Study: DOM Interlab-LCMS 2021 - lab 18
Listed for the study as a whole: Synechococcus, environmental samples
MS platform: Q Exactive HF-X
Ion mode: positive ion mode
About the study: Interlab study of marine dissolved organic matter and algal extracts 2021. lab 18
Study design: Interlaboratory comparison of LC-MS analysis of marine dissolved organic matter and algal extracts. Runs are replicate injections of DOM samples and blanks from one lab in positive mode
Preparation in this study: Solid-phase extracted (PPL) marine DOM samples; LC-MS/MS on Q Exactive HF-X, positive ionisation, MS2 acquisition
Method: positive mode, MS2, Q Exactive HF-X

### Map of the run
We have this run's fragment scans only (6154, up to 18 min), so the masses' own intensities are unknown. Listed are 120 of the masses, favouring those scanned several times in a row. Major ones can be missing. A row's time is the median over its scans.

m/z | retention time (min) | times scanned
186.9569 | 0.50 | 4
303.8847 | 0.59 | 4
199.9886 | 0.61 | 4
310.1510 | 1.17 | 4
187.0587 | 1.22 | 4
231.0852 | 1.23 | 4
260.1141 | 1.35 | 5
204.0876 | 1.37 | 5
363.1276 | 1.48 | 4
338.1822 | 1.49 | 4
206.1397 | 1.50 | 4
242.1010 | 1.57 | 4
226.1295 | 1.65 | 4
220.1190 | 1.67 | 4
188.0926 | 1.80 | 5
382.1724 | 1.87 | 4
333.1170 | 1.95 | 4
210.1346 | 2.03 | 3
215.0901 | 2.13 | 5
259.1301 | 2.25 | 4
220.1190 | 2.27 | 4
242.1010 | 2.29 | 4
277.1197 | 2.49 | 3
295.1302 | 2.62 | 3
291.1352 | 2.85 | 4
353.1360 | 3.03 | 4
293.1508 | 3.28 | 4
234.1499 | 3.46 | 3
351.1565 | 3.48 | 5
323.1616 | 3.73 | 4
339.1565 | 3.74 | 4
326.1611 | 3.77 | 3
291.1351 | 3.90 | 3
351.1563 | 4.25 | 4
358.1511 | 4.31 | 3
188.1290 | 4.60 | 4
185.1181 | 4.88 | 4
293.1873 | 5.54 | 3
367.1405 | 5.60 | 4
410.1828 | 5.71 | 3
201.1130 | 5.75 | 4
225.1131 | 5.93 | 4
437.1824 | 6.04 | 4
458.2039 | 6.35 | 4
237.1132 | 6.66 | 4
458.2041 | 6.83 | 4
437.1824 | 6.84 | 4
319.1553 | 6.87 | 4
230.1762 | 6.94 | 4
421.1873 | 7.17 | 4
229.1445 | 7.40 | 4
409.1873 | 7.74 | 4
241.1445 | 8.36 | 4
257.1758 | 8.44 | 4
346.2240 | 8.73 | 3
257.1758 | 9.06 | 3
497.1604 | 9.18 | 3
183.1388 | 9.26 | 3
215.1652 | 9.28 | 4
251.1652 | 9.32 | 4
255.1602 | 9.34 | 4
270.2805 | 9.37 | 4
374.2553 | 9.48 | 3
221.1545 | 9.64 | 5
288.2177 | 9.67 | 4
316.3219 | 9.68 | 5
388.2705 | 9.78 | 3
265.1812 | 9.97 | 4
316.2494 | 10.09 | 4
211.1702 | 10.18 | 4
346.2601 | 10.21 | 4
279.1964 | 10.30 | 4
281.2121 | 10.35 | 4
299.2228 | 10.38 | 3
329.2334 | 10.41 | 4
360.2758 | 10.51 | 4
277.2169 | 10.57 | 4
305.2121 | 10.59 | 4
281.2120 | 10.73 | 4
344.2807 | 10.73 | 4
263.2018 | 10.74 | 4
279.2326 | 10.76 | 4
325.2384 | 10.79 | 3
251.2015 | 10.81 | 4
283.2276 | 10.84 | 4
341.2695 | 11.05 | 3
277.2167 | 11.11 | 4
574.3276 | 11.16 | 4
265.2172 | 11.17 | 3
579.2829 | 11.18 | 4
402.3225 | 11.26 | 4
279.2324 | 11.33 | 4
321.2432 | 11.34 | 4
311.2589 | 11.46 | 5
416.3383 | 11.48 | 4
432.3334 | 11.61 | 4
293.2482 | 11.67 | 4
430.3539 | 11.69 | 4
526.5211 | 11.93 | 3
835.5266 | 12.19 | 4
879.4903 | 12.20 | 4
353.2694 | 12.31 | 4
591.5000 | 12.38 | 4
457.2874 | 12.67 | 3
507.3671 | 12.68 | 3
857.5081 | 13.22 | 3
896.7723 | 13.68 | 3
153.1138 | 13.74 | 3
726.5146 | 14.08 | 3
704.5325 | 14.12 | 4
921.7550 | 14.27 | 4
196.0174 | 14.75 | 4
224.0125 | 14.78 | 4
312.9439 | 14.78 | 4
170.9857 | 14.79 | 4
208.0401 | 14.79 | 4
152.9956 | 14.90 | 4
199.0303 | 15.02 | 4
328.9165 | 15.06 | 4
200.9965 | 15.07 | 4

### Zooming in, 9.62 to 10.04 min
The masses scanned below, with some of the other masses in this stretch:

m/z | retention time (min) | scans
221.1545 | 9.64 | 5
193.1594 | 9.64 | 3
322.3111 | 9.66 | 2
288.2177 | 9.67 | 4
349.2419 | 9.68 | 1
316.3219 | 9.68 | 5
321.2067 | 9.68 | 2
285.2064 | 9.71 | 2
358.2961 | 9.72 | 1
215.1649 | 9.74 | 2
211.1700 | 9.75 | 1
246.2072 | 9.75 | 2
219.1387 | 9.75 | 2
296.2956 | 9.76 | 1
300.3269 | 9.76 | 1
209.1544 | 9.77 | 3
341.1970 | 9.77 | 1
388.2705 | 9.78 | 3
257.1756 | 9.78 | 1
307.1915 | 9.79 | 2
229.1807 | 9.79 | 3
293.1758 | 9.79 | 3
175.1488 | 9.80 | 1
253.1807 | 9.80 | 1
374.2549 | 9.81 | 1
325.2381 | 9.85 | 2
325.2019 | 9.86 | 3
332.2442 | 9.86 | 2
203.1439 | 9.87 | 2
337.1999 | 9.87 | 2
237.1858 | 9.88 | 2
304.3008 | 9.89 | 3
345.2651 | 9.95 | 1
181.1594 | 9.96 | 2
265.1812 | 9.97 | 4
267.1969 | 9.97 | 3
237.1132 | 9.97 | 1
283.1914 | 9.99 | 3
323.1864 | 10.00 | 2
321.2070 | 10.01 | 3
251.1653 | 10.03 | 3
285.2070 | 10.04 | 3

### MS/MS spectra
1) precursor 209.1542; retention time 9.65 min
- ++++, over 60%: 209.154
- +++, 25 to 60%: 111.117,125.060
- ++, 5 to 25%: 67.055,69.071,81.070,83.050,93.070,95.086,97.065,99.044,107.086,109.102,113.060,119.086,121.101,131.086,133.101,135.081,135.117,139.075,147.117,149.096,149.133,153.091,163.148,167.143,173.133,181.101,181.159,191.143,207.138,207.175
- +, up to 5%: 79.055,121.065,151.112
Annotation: Composition C13H21O2+; not identified further. Confidence 1.00.
Assigned peaks: 67.055 C5H7+; 69.071 C5H9+; 79.055 C6H7+; 81.070 C6H9+; 83.050 C5H7O+; 93.070 C7H9+; 95.086 C7H11+; 97.065 C6H9O+; 99.044 C5H7O2+; 107.086 C8H11+; 109.102 C8H13+; 111.117 C8H15+; 113.060 C6H9O2+; 119.086 C9H11+; 121.065 C8H9O+; 125.060 C7H9O2+; 131.086 C10H11+; 133.101 C10H13+; 135.081 C9H11O+; 135.117 C10H15+; 139.075 C8H11O2+; 147.117 C11H15+; 149.096 C10H13O+; 149.133 C11H17+; 151.112 C10H15O+; 153.091 C9H13O2+; 163.148 C12H19+; 167.143 C11H19O+; 173.133 C13H17+; 181.159 C12H21O+; 191.143 C13H19O+; 209.154 precursor

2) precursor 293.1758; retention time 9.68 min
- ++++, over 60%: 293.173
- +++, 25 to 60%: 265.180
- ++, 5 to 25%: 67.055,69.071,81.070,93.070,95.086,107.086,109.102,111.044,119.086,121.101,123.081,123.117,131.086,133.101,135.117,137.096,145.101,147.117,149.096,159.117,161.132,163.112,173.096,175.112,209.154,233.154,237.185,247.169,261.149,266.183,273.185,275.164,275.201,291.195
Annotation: Composition C17H25O4+; not identified further. Confidence 1.00.
Assigned peaks: 67.055 C5H7+; 69.071 C5H9+; 81.070 C6H9+; 93.070 C7H9+; 95.086 C7H11+; 107.086 C8H11+; 109.102 C8H13+; 111.044 C6H7O2+; 119.086 C9H11+; 123.081 C8H11O+; 123.117 C9H15+; 131.086 C10H11+; 133.101 C10H13+; 135.117 C10H15+; 137.096 C9H13O+; 145.101 C11H13+; 147.117 C11H15+; 149.096 C10H13O+; 159.117 C12H15+; 161.132 C12H17+; 163.112 C11H15O+; 173.096 C12H13O+; 175.112 C12H15O+; 209.154 C13H21O2+; 233.154 C15H21O2+; 237.185 C15H25O2+; 247.169 C16H23O2+; 261.149 C16H21O3+; 265.180 C16H25O3+; 275.164 C17H23O3+; 293.173 precursor

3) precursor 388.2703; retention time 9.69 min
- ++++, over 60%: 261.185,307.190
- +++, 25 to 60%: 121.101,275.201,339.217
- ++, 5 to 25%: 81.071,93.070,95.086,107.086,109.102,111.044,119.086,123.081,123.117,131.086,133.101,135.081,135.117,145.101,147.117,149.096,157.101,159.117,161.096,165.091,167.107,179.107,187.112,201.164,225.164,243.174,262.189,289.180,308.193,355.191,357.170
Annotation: C20H38NO6+; most likely C20H34O6 as [M+NH4]+. No structure assigned. Confidence 0.99.
Assigned peaks: 81.071 C6H9+; 93.070 C7H9+; 95.086 C7H11+; 107.086 C8H11+; 109.102 C8H13+; 111.044 C6H7O2+; 119.086 C9H11+; 123.081 C8H11O+; 123.117 C9H15+; 131.086 C10H11+; 133.101 C10H13+; 135.081 C9H11O+; 135.117 C10H15+; 145.101 C11H13+; 147.117 C11H15+; 149.096 C10H13O+; 157.101 C12H13+; 159.117 C12H15+; 161.096 C11H13O+; 165.091 C10H13O2+; 167.107 C10H15O2+; 179.107 C11H15O2+; 187.112 C13H15O+; 201.164 C15H21+; 225.164 C17H21+; 243.174 C17H23O+; 261.185 C17H25O2+; 275.201 C18H27O2+; 289.180 C18H25O3+; 307.190 C18H27O4+; 339.217 C19H31O5+

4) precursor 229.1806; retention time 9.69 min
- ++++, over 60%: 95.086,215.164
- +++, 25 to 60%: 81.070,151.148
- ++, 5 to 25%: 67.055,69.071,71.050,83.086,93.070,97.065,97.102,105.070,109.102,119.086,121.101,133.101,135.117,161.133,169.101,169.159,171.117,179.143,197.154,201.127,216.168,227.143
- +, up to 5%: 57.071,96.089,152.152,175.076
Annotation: C13H25O3+; most likely C13H24O3 as [M+H]+. No structure assigned. Confidence 0.98. Likely class: Fatty Acyls.
Assigned peaks: 57.071 C4H9+; 67.055 C5H7+; 69.071 C5H9+; 71.050 C4H7O+; 81.070 C6H9+; 83.086 C6H11+; 93.070 C7H9+; 95.086 C7H11+; 97.065 C6H9O+; 97.102 C7H13+; 105.070 C8H9+; 109.102 C8H13+; 119.086 C9H11+; 133.101 C10H13+; 135.117 C10H15+; 151.148 C11H19+; 161.133 C12H17+; 169.159 C11H21O+; 179.143 C12H19O+; 197.154 C12H21O2+; 215.164 C12H23O3+

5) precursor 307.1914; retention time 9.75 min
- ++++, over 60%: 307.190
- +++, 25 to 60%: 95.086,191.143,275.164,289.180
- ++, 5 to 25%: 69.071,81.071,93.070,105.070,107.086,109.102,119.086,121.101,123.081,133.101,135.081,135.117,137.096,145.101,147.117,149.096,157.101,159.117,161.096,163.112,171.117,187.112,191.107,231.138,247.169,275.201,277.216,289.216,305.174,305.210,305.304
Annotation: Composition C18H27O4+; not identified further. Confidence 1.00.
Assigned peaks: 69.071 C5H9+; 81.071 C6H9+; 93.070 C7H9+; 95.086 C7H11+; 105.070 C8H9+; 107.086 C8H11+; 109.102 C8H13+; 119.086 C9H11+; 123.081 C8H11O+; 133.101 C10H13+; 135.081 C9H11O+; 135.117 C10H15+; 137.096 C9H13O+; 145.101 C11H13+; 147.117 C11H15+; 149.096 C10H13O+; 157.101 C12H13+; 159.117 C12H15+; 161.096 C11H13O+; 163.112 C11H15O+; 171.117 C13H15+; 187.112 C13H15O+; 191.107 C12H15O2+; 191.143 C13H19O+; 231.138 C15H19O2+; 247.169 C16H23O2+; 275.164 C17H23O3+; 289.180 C18H25O3+; 307.190 precursor

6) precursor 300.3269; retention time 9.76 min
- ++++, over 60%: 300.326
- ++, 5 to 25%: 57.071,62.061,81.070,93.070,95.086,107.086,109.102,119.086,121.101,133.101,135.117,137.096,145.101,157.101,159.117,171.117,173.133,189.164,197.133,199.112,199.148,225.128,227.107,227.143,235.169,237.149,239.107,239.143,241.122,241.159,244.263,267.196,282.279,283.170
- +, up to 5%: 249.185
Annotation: Precursor loses C4H8 to 244.263. Low-mass fragments fit 95.086 C7H11+, 93.070 C7H9+, 81.070 C6H9+, 62.061 C2H8NO+, 57.071 C4H9+. Formula: undetermined. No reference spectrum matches.

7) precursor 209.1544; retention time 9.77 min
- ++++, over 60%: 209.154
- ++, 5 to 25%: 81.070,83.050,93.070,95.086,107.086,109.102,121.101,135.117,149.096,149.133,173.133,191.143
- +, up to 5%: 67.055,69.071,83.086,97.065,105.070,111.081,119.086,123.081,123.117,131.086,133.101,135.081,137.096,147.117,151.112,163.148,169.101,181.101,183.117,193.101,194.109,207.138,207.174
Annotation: Composition C13H21O2+; not identified further. Confidence 1.00.
Assigned peaks: 67.055 C5H7+; 69.071 C5H9+; 81.070 C6H9+; 83.050 C5H7O+; 83.086 C6H11+; 93.070 C7H9+; 95.086 C7H11+; 97.065 C6H9O+; 105.070 C8H9+; 107.086 C8H11+; 109.102 C8H13+; 111.081 C7H11O+; 119.086 C9H11+; 123.081 C8H11O+; 123.117 C9H15+; 131.086 C10H11+; 133.101 C10H13+; 135.081 C9H11O+; 135.117 C10H15+; 137.096 C9H13O+; 147.117 C11H15+; 149.096 C10H13O+; 149.133 C11H17+; 151.112 C10H15O+; 163.148 C12H19+; 173.133 C13H17+; 191.143 C13H19O+; 209.154 precursor

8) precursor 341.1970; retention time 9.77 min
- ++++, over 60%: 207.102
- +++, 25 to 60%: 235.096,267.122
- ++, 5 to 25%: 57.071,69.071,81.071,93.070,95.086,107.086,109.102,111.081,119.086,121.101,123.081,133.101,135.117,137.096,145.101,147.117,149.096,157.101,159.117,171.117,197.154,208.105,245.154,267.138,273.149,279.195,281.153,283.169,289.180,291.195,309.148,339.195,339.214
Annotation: C18H29O6+; most likely C18H28O6 as [M+H]+. No structure assigned. Confidence 0.73.
Assigned peaks: 57.071 C4H9+; 69.071 C5H9+; 81.071 C6H9+; 93.070 C7H9+; 95.086 C7H11+; 107.086 C8H11+; 109.102 C8H13+; 111.081 C7H11O+; 119.086 C9H11+; 123.081 C8H11O+; 133.101 C10H13+; 135.117 C10H15+; 137.096 C9H13O+; 145.101 C11H13+; 147.117 C11H15+; 149.096 C10H13O+; 157.101 C12H13+; 159.117 C12H15+; 171.117 C13H15+; 197.154 C12H21O2+; 207.102 C12H15O3+; 245.154 C16H21O2+; 267.122 C14H19O5+; 273.149 C17H21O3+; 279.195 C17H27O3+

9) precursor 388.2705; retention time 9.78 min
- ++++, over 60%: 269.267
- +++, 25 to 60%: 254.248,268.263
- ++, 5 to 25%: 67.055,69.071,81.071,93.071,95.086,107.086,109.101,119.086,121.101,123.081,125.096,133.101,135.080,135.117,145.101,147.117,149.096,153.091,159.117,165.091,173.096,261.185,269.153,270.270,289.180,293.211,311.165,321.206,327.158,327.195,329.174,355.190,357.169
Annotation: Tentative composition C20H38NO6+. Confidence 0.57.
Assigned peaks: 67.055 C5H7+; 69.071 C5H9+; 81.071 C6H9+; 93.071 C7H9+; 95.086 C7H11+; 107.086 C8H11+; 109.101 C8H13+; 119.086 C9H11+; 123.081 C8H11O+; 125.096 C8H13O+; 133.101 C10H13+; 135.080 C9H11O+; 135.117 C10H15+; 145.101 C11H13+; 147.117 C11H15+; 149.096 C10H13O+; 153.091 C9H13O2+; 159.117 C12H15+; 165.091 C10H13O2+; 173.096 C12H13O+; 254.248 C16H32NO+; 261.185 C17H25O2+; 268.263 C17H34NO+; 289.180 C18H25O3+; 293.211 C18H29O3+; 321.206 C19H29O4+

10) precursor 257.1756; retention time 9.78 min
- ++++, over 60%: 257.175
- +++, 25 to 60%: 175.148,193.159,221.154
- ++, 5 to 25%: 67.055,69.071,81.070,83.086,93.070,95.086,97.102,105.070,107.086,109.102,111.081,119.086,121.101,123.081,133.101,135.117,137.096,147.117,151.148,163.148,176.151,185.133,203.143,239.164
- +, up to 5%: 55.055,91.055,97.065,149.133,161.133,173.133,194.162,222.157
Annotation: Composition C14H25O4+; not identified further. Confidence 1.00. Likely class: Fatty Acyls.
Assigned peaks: 55.055 C4H7+; 67.055 C5H7+; 69.071 C5H9+; 81.070 C6H9+; 83.086 C6H11+; 91.055 C7H7+; 93.070 C7H9+; 95.086 C7H11+; 97.065 C6H9O+; 97.102 C7H13+; 105.070 C8H9+; 107.086 C8H11+; 109.102 C8H13+; 111.081 C7H11O+; 119.086 C9H11+; 123.081 C8H11O+; 133.101 C10H13+; 135.117 C10H15+; 137.096 C9H13O+; 147.117 C11H15+; 149.133 C11H17+; 151.148 C11H19+; 161.133 C12H17+; 163.148 C12H19+; 173.133 C13H17+; 175.148 C13H19+; 185.133 C14H17+; 193.159 C13H21O+; 203.143 C14H19O+; 221.154 C14H21O2+; 239.164 C14H23O3+; 257.175 precursor

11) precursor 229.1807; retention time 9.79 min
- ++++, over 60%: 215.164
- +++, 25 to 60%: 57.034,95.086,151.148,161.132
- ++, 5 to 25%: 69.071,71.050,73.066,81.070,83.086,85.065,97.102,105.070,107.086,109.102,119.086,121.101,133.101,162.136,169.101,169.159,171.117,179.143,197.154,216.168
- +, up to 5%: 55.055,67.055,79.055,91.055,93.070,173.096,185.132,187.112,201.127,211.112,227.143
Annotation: C13H25O3+; most likely C13H24O3 as [M+H]+. No structure assigned. Confidence 0.96. Likely class: Fatty Acyls.
Assigned peaks: 55.055 C4H7+; 57.034 C3H5O+; 67.055 C5H7+; 69.071 C5H9+; 71.050 C4H7O+; 73.066 C4H9O+; 79.055 C6H7+; 81.070 C6H9+; 83.086 C6H11+; 85.065 C5H9O+; 91.055 C7H7+; 93.070 C7H9+; 95.086 C7H11+; 97.102 C7H13+; 105.070 C8H9+; 107.086 C8H11+; 109.102 C8H13+; 119.086 C9H11+; 133.101 C10H13+; 151.148 C11H19+; 161.132 C12H17+; 169.159 C11H21O+; 179.143 C12H19O+; 197.154 C12H21O2+; 215.164 C12H23O3+

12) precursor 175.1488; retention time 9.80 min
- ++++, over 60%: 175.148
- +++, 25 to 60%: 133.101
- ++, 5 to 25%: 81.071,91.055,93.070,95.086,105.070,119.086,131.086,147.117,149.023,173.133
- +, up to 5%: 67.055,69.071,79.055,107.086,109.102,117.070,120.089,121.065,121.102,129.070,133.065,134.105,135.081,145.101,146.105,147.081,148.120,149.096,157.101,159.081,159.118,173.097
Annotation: Composition C13H19+; not identified further. Confidence 1.00.
Assigned peaks: 67.055 C5H7+; 69.071 C5H9+; 79.055 C6H7+; 81.071 C6H9+; 91.055 C7H7+; 93.070 C7H9+; 95.086 C7H11+; 105.070 C8H9+; 107.086 C8H11+; 109.102 C8H13+; 117.070 C9H9+; 119.086 C9H11+; 131.086 C10H11+; 133.101 C10H13+; 145.101 C11H13+; 147.117 C11H15+; 159.118 C12H15+; 175.148 precursor
Structure candidates for C13H20O [M+H-H2O]+, most likely first: 2,5,5-trimethyl-1,3,6,7-tetrahydronaphthalen-2-ol, CC1(O)CC=C2C(=CCCC2(C)C)C1 12%; CC1=CC2=CC(O)CC(C)(C)C2CC1 (in silico) 3%; not listed 85%

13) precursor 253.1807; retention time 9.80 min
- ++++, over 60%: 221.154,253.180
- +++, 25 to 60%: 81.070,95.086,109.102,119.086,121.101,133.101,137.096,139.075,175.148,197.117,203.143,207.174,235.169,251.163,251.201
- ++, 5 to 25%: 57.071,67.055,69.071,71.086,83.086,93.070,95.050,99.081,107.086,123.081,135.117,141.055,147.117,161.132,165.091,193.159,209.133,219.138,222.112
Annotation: Composition C15H25O3+; not identified further. Confidence 1.00.
Assigned peaks: 57.071 C4H9+; 67.055 C5H7+; 69.071 C5H9+; 71.086 C5H11+; 81.070 C6H9+; 83.086 C6H11+; 93.070 C7H9+; 95.050 C6H7O+; 95.086 C7H11+; 99.081 C6H11O+; 107.086 C8H11+; 109.102 C8H13+; 119.086 C9H11+; 123.081 C8H11O+; 133.101 C10H13+; 135.117 C10H15+; 137.096 C9H13O+; 139.075 C8H11O2+; 141.055 C7H9O3+; 147.117 C11H15+; 161.132 C12H17+; 165.091 C10H13O2+; 175.148 C13H19+; 193.159 C13H21O+; 197.117 C11H17O3+; 203.143 C14H19O+; 207.174 C14H23O+; 219.138 C14H19O2+; 221.154 C14H21O2+; 235.169 C15H23O2+; 253.180 precursor

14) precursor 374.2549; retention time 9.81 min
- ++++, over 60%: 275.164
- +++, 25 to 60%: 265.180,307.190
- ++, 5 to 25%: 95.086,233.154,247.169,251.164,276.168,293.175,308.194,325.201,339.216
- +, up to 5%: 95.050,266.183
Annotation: C19H36NO6+; most likely C19H32O6 as [M+NH4]+. No structure assigned. Confidence 0.97.
Assigned peaks: 95.050 C6H7O+; 95.086 C7H11+; 247.169 C16H23O2+; 265.180 C16H25O3+; 275.164 C17H23O3+; 293.175 C17H25O4+; 307.190 C18H27O4+; 325.201 C18H29O5+; 339.216 C19H31O5+

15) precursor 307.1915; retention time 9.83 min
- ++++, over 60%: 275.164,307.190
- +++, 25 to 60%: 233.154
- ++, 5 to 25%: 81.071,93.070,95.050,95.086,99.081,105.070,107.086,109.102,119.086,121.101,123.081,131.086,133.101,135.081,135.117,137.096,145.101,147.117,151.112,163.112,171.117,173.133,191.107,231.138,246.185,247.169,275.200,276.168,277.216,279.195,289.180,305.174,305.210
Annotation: Composition C18H27O4+; not identified further. Confidence 1.00.
Assigned peaks: 81.071 C6H9+; 93.070 C7H9+; 95.050 C6H7O+; 95.086 C7H11+; 99.081 C6H11O+; 105.070 C8H9+; 107.086 C8H11+; 109.102 C8H13+; 119.086 C9H11+; 123.081 C8H11O+; 131.086 C10H11+; 133.101 C10H13+; 135.081 C9H11O+; 135.117 C10H15+; 137.096 C9H13O+; 145.101 C11H13+; 147.117 C11H15+; 151.112 C10H15O+; 163.112 C11H15O+; 171.117 C13H15+; 173.133 C13H17+; 191.107 C12H15O2+; 231.138 C15H19O2+; 233.154 C15H21O2+; 247.169 C16H23O2+; 275.164 C17H23O3+; 279.195 C17H27O3+; 289.180 C18H25O3+; 307.190 precursor

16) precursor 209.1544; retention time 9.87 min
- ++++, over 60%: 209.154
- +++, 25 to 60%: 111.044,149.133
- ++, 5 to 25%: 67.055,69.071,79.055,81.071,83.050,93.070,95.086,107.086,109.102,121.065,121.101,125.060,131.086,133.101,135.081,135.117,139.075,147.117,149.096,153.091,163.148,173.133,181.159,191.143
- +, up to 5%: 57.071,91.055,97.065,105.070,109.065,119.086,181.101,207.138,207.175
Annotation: Composition C13H21O2+; not identified further. Confidence 1.00.
Assigned peaks: 57.071 C4H9+; 67.055 C5H7+; 69.071 C5H9+; 79.055 C6H7+; 81.071 C6H9+; 83.050 C5H7O+; 91.055 C7H7+; 93.070 C7H9+; 95.086 C7H11+; 97.065 C6H9O+; 105.070 C8H9+; 107.086 C8H11+; 109.065 C7H9O+; 109.102 C8H13+; 111.044 C6H7O2+; 119.086 C9H11+; 121.065 C8H9O+; 125.060 C7H9O2+; 131.086 C10H11+; 133.101 C10H13+; 135.081 C9H11O+; 135.117 C10H15+; 139.075 C8H11O2+; 147.117 C11H15+; 149.096 C10H13O+; 149.133 C11H17+; 153.091 C9H13O2+; 163.148 C12H19+; 173.133 C13H17+; 181.159 C12H21O+; 191.143 C13H19O+; 209.154 precursor

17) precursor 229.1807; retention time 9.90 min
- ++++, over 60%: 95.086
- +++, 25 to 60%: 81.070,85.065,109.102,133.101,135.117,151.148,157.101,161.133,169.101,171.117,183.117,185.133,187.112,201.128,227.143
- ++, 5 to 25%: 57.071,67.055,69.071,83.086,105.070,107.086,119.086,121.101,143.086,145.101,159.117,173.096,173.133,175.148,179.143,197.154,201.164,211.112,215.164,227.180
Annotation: C13H25O3+; most likely C13H24O3 as [M+H]+. No structure assigned. Confidence 0.89.
Assigned peaks: 57.071 C4H9+; 67.055 C5H7+; 69.071 C5H9+; 81.070 C6H9+; 83.086 C6H11+; 85.065 C5H9O+; 95.086 C7H11+; 105.070 C8H9+; 107.086 C8H11+; 109.102 C8H13+; 119.086 C9H11+; 133.101 C10H13+; 135.117 C10H15+; 145.101 C11H13+; 151.148 C11H19+; 159.117 C12H15+; 161.133 C12H17+; 175.148 C13H19+; 179.143 C12H19O+; 197.154 C12H21O2+; 215.164 C12H23O3+

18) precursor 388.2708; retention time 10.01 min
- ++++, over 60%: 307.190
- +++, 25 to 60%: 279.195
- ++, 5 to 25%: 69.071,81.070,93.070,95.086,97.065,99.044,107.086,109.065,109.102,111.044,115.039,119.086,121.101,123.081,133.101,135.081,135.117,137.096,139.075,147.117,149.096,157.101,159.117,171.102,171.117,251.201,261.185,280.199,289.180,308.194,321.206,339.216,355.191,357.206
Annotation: C20H38NO6+; most likely C20H34O6 as [M+NH4]+. No structure assigned. Confidence 0.98.
Assigned peaks: 69.071 C5H9+; 81.070 C6H9+; 93.070 C7H9+; 95.086 C7H11+; 97.065 C6H9O+; 99.044 C5H7O2+; 107.086 C8H11+; 109.065 C7H9O+; 109.102 C8H13+; 111.044 C6H7O2+; 115.039 C5H7O3+; 119.086 C9H11+; 123.081 C8H11O+; 133.101 C10H13+; 135.081 C9H11O+; 135.117 C10H15+; 137.096 C9H13O+; 139.075 C8H11O2+; 147.117 C11H15+; 149.096 C10H13O+; 157.101 C12H13+; 159.117 C12H15+; 171.102 C9H15O3+; 171.117 C13H15+; 251.201 C16H27O2+; 261.185 C17H25O2+; 279.195 C17H27O3+; 289.180 C18H25O3+; 307.190 C18H27O4+; 321.206 C19H29O4+; 339.216 C19H31O5+

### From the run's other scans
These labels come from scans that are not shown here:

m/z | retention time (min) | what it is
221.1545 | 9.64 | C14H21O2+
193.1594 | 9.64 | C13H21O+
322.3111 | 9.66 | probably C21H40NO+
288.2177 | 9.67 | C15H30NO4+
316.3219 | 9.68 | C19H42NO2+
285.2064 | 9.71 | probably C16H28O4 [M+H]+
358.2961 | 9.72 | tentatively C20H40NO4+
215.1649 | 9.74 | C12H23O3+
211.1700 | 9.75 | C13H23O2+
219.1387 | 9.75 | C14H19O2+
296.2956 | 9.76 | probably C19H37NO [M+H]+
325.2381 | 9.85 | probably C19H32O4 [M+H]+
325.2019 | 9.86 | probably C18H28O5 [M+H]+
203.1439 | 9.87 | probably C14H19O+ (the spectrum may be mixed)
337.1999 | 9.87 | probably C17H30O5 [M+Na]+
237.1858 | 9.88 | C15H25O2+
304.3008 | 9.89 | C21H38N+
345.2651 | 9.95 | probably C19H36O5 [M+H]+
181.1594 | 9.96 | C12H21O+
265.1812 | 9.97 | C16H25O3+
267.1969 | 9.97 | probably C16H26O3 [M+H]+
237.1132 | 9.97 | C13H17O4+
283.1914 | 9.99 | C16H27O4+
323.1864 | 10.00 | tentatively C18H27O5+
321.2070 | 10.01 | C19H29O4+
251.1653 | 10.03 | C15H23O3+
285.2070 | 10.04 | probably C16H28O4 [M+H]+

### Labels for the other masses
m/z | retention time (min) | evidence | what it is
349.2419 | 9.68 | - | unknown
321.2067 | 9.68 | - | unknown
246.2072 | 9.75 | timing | probably [M+NH4]+ of the molecule that gives 229.1807 (C13H24O3)
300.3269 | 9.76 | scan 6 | unknown
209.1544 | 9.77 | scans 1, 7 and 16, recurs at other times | C13H21O2+ (perhaps background, or a peak's tail)
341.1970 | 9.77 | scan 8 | probably C18H28O6 [M+H]+
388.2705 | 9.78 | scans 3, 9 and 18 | probably C20H34O6 [M+NH4]+
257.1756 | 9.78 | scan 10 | C14H25O4+
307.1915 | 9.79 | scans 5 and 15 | C18H27O4+
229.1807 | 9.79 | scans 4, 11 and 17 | probably C13H24O3 [M+H]+
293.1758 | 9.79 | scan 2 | C17H25O4+
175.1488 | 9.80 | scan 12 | C13H19+
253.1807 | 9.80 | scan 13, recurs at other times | C15H25O3+ (perhaps background, or a peak's tail)
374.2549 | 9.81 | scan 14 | probably C19H32O6 [M+NH4]+
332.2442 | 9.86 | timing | probably [M+NH4]+ of the molecule that gives 337.1999 (C17H30O5)

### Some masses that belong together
- At 9.79 min, 2 masses probably come from one molecule, C13H24O3: 229.1807 [M+H]+ and 246.2072 [M+NH4]+.
- At 9.87 min, 2 masses probably come from one molecule, C17H30O5: 337.1999 [M+Na]+ and 332.2442 [M+NH4]+.